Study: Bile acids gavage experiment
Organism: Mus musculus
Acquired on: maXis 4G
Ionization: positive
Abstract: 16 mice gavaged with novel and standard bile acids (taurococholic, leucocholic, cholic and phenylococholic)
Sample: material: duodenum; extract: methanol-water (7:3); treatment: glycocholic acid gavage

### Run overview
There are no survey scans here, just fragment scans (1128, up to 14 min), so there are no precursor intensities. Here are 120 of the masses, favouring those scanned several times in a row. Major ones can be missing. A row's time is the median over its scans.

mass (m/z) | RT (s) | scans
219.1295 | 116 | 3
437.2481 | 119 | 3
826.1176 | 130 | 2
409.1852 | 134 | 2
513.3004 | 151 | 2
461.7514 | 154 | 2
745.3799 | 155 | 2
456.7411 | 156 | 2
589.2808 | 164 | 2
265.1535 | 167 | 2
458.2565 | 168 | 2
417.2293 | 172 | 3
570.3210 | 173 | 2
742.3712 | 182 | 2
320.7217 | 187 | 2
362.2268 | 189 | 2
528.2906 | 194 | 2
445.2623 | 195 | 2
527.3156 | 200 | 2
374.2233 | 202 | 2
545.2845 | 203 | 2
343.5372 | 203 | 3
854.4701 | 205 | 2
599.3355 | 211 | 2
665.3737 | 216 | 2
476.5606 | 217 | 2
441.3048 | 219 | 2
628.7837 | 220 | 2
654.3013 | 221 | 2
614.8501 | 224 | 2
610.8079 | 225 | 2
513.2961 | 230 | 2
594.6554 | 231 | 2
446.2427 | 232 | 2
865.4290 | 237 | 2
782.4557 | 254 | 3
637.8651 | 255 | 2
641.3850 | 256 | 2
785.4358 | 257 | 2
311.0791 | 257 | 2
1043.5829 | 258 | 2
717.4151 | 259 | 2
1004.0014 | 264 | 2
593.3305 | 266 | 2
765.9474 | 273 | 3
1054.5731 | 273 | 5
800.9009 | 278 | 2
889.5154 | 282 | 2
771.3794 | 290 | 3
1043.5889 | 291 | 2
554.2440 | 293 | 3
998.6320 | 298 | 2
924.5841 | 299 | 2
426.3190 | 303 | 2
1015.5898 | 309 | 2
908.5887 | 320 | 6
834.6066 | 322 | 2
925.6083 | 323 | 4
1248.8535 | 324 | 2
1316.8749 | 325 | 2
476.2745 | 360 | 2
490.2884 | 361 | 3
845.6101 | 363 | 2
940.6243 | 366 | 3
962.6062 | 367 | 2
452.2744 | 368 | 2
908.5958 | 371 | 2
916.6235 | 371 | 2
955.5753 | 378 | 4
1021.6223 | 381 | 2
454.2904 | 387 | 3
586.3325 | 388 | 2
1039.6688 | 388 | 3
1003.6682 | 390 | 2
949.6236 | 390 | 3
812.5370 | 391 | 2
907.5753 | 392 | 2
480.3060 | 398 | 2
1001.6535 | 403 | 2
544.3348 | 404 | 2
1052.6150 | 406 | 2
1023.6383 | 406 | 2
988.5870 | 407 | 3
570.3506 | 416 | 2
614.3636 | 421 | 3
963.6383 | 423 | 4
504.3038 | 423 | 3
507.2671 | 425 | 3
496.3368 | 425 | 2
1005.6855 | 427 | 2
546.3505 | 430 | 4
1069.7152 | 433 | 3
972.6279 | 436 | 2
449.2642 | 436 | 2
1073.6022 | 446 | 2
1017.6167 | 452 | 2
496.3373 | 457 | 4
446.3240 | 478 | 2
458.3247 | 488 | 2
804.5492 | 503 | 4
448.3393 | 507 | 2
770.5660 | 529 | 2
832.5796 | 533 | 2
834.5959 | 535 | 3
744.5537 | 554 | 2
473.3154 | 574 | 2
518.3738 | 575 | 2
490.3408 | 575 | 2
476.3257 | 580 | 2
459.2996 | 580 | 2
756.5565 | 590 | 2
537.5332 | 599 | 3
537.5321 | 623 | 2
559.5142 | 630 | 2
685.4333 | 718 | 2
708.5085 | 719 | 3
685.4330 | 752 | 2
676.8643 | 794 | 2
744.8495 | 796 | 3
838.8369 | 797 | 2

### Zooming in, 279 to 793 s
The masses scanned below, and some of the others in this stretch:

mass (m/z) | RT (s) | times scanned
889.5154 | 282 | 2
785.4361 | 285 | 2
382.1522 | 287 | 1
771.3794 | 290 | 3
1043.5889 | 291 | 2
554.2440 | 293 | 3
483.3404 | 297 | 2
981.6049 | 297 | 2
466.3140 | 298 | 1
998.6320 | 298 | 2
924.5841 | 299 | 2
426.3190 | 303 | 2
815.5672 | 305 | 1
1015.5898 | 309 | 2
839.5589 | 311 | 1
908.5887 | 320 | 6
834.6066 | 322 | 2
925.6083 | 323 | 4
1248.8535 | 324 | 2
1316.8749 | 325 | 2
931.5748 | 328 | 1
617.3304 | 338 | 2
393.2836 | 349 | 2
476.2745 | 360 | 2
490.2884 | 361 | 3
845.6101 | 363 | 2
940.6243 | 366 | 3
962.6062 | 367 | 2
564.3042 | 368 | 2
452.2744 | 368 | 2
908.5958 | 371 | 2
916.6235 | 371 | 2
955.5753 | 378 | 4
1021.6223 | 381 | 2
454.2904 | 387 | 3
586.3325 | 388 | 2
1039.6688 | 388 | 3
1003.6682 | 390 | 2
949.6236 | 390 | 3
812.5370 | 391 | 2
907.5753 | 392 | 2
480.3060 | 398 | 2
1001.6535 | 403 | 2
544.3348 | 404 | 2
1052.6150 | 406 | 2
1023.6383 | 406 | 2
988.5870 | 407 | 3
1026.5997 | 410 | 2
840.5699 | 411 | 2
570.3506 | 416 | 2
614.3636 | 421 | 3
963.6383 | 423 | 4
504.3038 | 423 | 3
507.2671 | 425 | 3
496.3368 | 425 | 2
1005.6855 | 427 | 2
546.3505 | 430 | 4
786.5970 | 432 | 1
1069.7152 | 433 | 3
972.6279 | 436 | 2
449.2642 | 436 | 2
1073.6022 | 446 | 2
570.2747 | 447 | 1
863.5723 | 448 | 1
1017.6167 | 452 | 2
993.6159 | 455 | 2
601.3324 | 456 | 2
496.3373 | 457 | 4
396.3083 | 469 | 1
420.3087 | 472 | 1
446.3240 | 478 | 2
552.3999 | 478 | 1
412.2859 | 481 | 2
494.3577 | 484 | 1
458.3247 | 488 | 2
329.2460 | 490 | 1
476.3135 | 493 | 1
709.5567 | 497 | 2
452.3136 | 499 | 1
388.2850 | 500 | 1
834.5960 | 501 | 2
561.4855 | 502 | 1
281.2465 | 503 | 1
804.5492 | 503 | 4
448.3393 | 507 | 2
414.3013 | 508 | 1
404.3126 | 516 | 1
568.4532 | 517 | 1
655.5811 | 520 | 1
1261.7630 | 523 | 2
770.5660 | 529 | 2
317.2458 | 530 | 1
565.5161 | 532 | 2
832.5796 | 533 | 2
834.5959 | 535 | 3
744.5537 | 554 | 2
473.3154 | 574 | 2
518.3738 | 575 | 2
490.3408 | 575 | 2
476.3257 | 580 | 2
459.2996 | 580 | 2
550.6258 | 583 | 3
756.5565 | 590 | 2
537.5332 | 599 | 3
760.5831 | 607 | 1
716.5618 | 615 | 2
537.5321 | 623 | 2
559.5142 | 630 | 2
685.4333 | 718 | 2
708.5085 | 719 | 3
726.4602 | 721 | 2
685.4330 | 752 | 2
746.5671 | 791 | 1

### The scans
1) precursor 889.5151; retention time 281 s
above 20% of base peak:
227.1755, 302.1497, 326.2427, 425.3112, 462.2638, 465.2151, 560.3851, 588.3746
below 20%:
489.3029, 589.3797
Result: [M+H]+ of C47H68N8O9; a weak lead is CC(C)CC(N)C(=O)NC(CC(C)C)C(=O)NC(C(=O)NC(C(=O)NC(Cc1ccc(O)cc1)C(=O)N1CCCC1C(=O)NC(Cc1c[nH]c2ccccc12)C(=O)O)C(C)C)C(C)C or something close to it. Class: Polypeptides.
Annotated peaks:
- 588.3746: C26H50N7O8+
- 326.2427: C15H30N6O2+•
- 302.1497: C14H18N6O2+•
- 227.1755: C12H23N2O2+

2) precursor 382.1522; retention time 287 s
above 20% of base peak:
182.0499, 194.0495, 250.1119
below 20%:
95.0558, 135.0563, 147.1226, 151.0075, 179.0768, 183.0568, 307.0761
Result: Likely CSc1nc(NCC=C(C)C)c2ncn(C3OC(CO)C(O)C3O)c2n1 (C16H23N5O4S, [M+H]+). Class: Purine nucleosides.
Annotated peaks:
- 307.0761: C14H15N2O4S+ loss of C2H9N3
- 250.1119: C10H20NO4S+ loss of C6H4N4
- 182.0499: C6H8N5S+
- 135.0563: C7H7N2O+
Candidates for C16H23N5O4S [M+H]+, with the chance of each:
- CSc1nc(NCC=C(C)C)c2ncn(C3OC(CO)C(O)C3O)c2n1: 0.75
- none of these: 0.25

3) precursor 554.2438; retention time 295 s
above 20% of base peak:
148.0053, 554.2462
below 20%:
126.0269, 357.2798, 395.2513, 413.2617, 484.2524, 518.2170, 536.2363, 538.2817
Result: No confident formula. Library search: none.

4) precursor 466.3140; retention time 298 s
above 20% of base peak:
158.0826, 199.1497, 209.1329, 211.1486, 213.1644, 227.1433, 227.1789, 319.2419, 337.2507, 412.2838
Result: glycocholic acid, C26H43NO6, [M+H]+, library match (level 2). SMILES CC(CCC(=O)NCC(=O)O)C1CCC2C3C(O)CC4CC(O)CCC4(C)C3CC(O)C12C Regioisomers cannot be ruled out by MS2. Compound class: Steroids and steroid derivatives.
Annotated peaks:
- 412.2838: C23H40O6+•
- 227.1433: C16H19O+
- 213.1644: C16H21+
- 211.1486: C16H19+
- 209.1329: C16H17+
- 199.1497: C15H19+
- 158.0826: C7H12NO3+

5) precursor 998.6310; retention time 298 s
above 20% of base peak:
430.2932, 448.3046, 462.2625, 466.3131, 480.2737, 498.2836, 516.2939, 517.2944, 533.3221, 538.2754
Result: No confident formula. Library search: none.

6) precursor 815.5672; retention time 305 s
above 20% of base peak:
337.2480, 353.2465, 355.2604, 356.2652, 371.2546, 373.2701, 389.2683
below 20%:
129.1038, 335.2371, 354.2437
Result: No confident formula. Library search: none.

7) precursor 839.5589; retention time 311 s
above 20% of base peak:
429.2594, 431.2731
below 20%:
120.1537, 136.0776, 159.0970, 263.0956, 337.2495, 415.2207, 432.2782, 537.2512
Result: The ion is C48H80NaO10+.
Annotated peaks:
- 429.2594: C33H33+

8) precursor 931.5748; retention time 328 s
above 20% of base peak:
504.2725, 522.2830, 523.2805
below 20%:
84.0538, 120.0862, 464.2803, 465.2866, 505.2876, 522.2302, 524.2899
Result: Tentatively the lipid LPC 14:1 (C22H44NO7P, [2M+H]+). Another ion of the same compound would help confirm this.
Annotated peaks:
- 522.2830: C24H45NO9P+

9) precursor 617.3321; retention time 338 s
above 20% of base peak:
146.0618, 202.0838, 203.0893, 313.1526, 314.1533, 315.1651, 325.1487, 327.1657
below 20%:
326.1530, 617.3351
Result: No confident formula. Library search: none.

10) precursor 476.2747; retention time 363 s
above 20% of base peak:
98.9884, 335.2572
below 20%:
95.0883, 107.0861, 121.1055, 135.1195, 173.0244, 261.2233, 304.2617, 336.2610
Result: LPE 18:3, C23H42NO7P, [M+H]+; lysophosphatidylethanolamine by its class-specific fragments. Double-bond position and branching are not determined.
Annotated peaks:
- 107.0861: C8H11+

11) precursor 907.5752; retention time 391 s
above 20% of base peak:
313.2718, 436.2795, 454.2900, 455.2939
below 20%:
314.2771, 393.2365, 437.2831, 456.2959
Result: The ion is C42H89N2O14P2+. Class: Glycerophospholipids.

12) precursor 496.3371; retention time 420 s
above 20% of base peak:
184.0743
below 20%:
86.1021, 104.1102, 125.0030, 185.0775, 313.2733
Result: The ion is C24H51NO7P+. Class: Glycerophospholipids.
Annotated peaks:
- 184.0743: C5H15NO4P+

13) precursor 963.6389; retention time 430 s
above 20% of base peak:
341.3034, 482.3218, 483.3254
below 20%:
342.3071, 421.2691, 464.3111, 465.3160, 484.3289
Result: The ion is C46H97N2O14P2+. Class: Glycerophospholipids.

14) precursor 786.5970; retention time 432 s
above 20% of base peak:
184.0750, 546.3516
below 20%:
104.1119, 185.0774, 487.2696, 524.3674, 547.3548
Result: Lipid: PC 36:2 (C44H84NO8P, [M+H]+).

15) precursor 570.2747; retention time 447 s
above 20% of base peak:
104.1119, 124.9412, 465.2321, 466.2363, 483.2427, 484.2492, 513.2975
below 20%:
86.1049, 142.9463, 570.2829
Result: Ranked ion formulas (unconfirmed): C32H39F3N3OS+ 0.32. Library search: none.

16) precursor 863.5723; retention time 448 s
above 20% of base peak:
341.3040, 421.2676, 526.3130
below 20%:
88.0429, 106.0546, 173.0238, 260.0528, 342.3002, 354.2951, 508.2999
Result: Best ion formula, uncertain: C44H84N2O12P+. Another ion of the same compound would help confirm this.

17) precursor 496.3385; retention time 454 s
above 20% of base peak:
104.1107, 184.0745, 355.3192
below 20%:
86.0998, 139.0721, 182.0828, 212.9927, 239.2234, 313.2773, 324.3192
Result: The ion is C24H51NO7P+. Class: Glycerophospholipids.
Annotated peaks:
- 313.2773: C22H35N+•
- 184.0745: C5H15NO4P+
- 182.0828: C9H12NO3+

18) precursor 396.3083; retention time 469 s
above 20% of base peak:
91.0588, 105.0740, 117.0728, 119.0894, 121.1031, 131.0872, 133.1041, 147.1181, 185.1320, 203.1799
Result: The ion is C23H42NO4+. This scan alone may not settle the call. Much of the strong signal is not assigned to this ion.

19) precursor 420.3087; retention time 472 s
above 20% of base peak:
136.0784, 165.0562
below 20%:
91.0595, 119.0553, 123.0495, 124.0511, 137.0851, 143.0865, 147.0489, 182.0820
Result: Best ion formula, uncertain: C25H42NO4+. This scan alone may not settle the call. Much of the strong signal is not assigned to this ion.

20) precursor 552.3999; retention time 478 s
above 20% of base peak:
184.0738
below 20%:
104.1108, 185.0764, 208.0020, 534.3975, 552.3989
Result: Ion C28H59NO7P+, likely [M+H]+ of C28H58NO7P; structure open. Class: Glycerophospholipids.
Annotated peaks:
- 552.3989: precursor
- 184.0738: C5H15NO4P+

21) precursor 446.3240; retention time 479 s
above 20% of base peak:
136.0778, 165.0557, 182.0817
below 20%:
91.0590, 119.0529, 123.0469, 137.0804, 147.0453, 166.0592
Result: The ion is C27H44NO4+. This scan alone may not settle the call. Much of the strong signal is not assigned to this ion.

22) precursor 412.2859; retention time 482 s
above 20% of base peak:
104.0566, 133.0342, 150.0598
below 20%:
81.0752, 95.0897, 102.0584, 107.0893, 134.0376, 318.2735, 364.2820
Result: Best ion formula, uncertain: C23H42NO3S+. This scan alone may not settle the call. Much of the strong signal is not assigned to this ion.

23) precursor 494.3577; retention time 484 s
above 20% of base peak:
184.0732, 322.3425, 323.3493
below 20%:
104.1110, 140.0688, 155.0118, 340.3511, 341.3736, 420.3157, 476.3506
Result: The ion is C25H53NO6P+. This scan alone may not settle the call.

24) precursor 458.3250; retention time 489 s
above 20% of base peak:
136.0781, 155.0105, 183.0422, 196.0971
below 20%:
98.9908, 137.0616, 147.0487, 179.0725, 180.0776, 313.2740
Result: Ion C28H44NO4+, likely [M+H]+ of C28H43NO4; structure open. Much of the strong signal is not assigned to this ion.

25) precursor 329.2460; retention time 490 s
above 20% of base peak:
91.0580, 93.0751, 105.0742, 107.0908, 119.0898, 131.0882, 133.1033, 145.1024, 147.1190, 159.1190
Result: The ion is C22H33O2+. This scan alone may not settle the call. Much of the strong signal is not assigned to this ion.

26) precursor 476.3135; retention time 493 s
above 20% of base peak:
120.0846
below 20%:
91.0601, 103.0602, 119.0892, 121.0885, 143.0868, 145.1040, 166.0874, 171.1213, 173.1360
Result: The ion is C31H42NO3+. This scan alone may not settle the call. Much of the strong signal is not assigned to this ion.

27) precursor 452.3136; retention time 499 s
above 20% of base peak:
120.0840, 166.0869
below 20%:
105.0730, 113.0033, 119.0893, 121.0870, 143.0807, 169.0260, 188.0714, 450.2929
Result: The ion is C29H42NO3+. Much of the strong signal is not assigned to this ion.

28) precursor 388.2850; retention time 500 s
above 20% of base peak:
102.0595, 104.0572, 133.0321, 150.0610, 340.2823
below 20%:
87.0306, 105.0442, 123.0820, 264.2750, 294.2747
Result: The ion is C21H42NO3S+. This scan alone may not settle the call. Much of the strong signal is not assigned to this ion.

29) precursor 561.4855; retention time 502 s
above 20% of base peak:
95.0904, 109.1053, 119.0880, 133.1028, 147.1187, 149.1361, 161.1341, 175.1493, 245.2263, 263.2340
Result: No confident formula. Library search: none.

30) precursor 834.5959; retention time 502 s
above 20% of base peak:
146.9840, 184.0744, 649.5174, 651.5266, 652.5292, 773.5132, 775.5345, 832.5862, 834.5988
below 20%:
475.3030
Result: Probably PC 40:6, C48H84NO8P, as [M+H]+. This scan alone may not settle the call.
Annotated peaks:
- 834.5988: precursor
- 649.5174: C36H74O7P+ loss of C12H11NO
- 184.0744: C5H15NO4P+
- 146.9840: C4H4O4P+

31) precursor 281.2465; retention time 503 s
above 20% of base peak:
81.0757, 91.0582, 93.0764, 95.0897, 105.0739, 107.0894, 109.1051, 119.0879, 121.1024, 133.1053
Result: The ion is C18H33O2+. Much of the strong signal is not assigned to this ion.

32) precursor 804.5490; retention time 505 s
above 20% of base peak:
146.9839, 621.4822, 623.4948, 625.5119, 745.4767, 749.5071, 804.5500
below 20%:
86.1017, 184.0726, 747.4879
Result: Probably PC 38:7, C46H78NO8P, as [M+H]+. This scan alone may not settle the call.
Annotated peaks:
- 804.5500: precursor
- 747.4879: C42H70NO8P+•
- 623.4948: C40H65NO4+•
- 146.9839: C4H4O4P+

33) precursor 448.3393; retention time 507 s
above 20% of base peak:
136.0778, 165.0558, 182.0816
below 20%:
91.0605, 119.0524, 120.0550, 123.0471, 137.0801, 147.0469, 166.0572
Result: C27H45NO4, [M+H]+, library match (level 2). SMILES C(CCCCCCCCCC)CCCCCCC(=O)NC(Cc1ccc(O)cc1)C(=O)O Chain, branch and double-bond positions are not determined.
Annotated peaks:
- 182.0816: C9H12NO3+
- 165.0558: C9H9O3+

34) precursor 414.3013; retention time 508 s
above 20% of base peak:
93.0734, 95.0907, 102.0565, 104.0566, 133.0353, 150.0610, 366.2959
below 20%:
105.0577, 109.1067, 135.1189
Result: The ion is C23H44NO3S+. This scan alone may not settle the call. Much of the strong signal is not assigned to this ion.

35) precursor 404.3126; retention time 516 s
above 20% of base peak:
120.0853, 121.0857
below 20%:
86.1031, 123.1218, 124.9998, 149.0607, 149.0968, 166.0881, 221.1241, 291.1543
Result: The ion is C25H42NO3+. This scan alone may not settle the call. Much of the strong signal is not assigned to this ion.

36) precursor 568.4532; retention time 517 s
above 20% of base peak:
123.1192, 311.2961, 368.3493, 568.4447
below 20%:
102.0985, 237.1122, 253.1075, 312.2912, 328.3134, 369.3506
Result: Best ion formula, uncertain: C33H62NO6+. This scan alone may not settle the call.

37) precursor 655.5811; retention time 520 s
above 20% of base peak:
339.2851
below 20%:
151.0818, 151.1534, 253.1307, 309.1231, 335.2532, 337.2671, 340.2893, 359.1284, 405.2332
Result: Best ion formula, uncertain: C38H80NaO6+. This scan alone may not settle the call.

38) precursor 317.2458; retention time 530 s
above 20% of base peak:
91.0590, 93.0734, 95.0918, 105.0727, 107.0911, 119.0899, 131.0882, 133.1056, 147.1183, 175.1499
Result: Ion C21H33O2+, likely [M+H]+ of C21H32O2; structure open. Much of the strong signal is not assigned to this ion.

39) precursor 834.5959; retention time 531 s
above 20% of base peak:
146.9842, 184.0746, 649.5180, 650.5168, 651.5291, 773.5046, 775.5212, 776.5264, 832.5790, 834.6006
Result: Ion C48H85NO8P+, likely [M+H]+ of C48H84NO8P; structure open. Class: Glycerophospholipids. This scan alone may not settle the call.
Annotated peaks:
- 834.6006: precursor
- 776.5264: C44H75NO8P+ loss of C4H10
- 650.5168: C42H68NO4+
- 649.5180: C36H74O7P+ loss of C12H11NO
- 184.0746: C5H15NO4P+
- 146.9842: C4H4O4P+

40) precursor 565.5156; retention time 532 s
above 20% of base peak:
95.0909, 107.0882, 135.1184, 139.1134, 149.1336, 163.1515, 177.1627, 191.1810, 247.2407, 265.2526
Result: Best ion formula, uncertain: C36H69O4+. This scan alone may not settle the call. Much of the strong signal is not assigned to this ion.

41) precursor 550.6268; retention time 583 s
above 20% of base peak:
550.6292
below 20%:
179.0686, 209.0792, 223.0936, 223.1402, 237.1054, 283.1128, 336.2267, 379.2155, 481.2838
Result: Best ion formula, uncertain: C38H80N+. This scan alone may not settle the call.

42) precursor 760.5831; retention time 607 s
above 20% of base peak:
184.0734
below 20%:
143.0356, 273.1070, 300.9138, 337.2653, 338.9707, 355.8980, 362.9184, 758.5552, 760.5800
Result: Fragments are those of a phosphatidylcholine. Mass fits PC 34:1, C42H82NO8P, as [M+H]+.
Annotated peaks:
- 760.5800: precursor
- 184.0734: C5H15NO4P+

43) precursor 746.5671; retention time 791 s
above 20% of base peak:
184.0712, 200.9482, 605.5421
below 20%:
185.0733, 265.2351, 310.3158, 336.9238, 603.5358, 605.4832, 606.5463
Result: Best ion formula, uncertain: C41H81NO8P+.

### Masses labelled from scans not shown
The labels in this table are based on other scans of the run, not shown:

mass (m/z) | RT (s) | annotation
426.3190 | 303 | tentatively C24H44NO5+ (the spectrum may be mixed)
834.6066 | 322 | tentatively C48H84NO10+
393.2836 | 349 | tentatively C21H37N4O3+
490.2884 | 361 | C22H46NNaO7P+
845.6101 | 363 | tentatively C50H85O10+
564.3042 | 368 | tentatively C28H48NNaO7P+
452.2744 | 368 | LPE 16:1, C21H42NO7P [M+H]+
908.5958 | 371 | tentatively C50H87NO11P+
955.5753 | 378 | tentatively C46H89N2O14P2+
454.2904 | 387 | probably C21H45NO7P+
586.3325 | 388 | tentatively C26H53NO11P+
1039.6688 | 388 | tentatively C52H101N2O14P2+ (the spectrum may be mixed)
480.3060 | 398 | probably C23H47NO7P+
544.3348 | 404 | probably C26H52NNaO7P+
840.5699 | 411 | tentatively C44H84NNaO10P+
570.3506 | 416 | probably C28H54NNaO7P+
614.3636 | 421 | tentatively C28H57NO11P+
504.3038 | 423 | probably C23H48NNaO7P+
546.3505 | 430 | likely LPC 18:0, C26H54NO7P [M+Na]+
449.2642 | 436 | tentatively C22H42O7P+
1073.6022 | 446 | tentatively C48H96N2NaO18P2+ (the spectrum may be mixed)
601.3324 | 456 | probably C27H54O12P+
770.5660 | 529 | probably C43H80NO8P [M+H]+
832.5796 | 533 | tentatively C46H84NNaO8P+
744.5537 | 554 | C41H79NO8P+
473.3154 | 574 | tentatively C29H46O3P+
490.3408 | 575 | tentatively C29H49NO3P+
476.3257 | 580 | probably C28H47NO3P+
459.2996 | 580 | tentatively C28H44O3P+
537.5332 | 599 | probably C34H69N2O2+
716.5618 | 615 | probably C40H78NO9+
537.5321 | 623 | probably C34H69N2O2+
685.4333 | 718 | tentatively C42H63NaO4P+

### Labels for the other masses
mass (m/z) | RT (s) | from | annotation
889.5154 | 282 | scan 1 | tentatively CC(C)CC(N)C(=O)NC(CC(C)C)C(=O)NC(C(=O)NC(C(=O)NC(Cc1ccc(O)cc1)C(=O)N1CCCC1C(=O)NC(Cc1c[nH]c2ccccc12)C(=O)O)C(C)C)C(C)C or an isomer, C47H68N8O9 [M+H]+
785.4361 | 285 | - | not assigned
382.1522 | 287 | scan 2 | likely CSc1nc(NCC=C(C)C)c2ncn(C3OC(CO)C(O)C3O)c2n1, C16H23N5O4S [M+H]+
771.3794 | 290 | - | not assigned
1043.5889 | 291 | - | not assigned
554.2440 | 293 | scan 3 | not assigned
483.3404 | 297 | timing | probably [M+NH4]+ of the molecule that gives 466.3140 (putatively glycocholic acid)
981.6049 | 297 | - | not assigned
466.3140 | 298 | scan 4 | putatively glycocholic acid, C26H43NO6 [M+H]+
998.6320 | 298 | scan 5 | not assigned
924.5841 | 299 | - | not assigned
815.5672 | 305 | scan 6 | not assigned
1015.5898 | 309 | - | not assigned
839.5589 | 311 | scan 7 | C48H80NaO10+
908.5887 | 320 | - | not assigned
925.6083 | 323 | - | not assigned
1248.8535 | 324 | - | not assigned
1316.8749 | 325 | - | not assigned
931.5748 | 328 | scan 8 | tentatively LPC 14:1, C22H44NO7P [2M+H]+
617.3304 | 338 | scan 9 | not assigned
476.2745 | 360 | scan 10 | LPE 18:3, C23H42NO7P [M+H]+
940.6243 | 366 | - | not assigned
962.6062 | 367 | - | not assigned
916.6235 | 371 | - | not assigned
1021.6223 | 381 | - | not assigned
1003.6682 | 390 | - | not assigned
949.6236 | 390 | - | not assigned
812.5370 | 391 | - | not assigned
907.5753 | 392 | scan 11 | C42H89N2O14P2+
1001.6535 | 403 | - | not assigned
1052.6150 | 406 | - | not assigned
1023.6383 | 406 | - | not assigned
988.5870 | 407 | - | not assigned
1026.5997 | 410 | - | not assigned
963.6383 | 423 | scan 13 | C46H97N2O14P2+
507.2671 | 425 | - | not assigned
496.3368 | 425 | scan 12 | C24H51NO7P+
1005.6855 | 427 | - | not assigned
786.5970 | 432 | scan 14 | PC 36:2, C44H84NO8P [M+H]+
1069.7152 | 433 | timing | probably [2M+Na]+ of the molecule that gives 546.3505 (likely LPC 18:0)
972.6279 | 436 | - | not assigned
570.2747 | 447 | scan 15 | not assigned
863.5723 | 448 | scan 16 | tentatively C44H84N2O12P+
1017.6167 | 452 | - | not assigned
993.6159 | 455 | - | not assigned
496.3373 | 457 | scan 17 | C24H51NO7P+
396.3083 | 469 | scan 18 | probably C23H42NO4+ (the spectrum may be mixed)
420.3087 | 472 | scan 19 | tentatively C25H42NO4+ (the spectrum may be mixed)
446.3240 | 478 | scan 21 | probably C27H44NO4+ (the spectrum may be mixed)
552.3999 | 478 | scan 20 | probably C28H58NO7P [M+H]+
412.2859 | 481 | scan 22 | tentatively C23H42NO3S+ (the spectrum may be mixed)
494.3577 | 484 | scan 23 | probably C25H53NO6P+
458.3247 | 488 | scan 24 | probably C28H43NO4 [M+H]+ (the spectrum may be mixed)
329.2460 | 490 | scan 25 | probably C22H33O2+ (the spectrum may be mixed)
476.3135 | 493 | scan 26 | probably C31H42NO3+ (the spectrum may be mixed)
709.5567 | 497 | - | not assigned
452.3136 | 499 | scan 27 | probably C29H42NO3+ (the spectrum may be mixed)
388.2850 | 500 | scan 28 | probably C21H42NO3S+ (the spectrum may be mixed)
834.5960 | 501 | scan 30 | likely PC 40:6, C48H84NO8P [M+H]+
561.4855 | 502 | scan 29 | not assigned
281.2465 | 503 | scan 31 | probably C18H33O2+ (the spectrum may be mixed)
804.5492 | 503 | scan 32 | likely PC 38:7, C46H78NO8P [M+H]+
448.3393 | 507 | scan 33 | putatively CCCCCCCCCCCCCCCCCC(=O)NC(Cc1ccc(O)cc1)C(=O)O or an isomer, C27H45NO4 [M+H]+
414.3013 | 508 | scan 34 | probably C23H44NO3S+ (the spectrum may be mixed)
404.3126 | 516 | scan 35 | probably C25H42NO3+ (the spectrum may be mixed)
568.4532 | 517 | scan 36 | tentatively C33H62NO6+
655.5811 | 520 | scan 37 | tentatively C38H80NaO6+
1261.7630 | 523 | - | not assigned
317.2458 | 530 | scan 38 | probably C21H32O2 [M+H]+ (the spectrum may be mixed)
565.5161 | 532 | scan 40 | tentatively C36H69O4+ (the spectrum may be mixed)
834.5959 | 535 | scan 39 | probably C48H84NO8P [M+H]+
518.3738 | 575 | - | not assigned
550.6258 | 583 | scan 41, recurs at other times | tentatively C38H80N+ (perhaps background, or a peak's tail)
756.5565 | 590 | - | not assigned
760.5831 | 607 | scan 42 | PC 34:1, C42H82NO8P [M+H]+
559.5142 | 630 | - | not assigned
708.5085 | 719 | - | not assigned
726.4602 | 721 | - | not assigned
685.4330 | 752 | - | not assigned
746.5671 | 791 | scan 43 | tentatively C41H81NO8P+

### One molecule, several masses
- At 298 s, 2 masses probably come from one molecule, putatively glycocholic acid (C26H43NO6): 466.3140 [M+H]+ and 483.3404 [M+NH4]+.
- At 430 s, 2 masses probably come from one molecule, likely LPC 18:0 (C26H54NO7P): 546.3505 [M+Na]+ and 1069.7152 [2M+Na]+.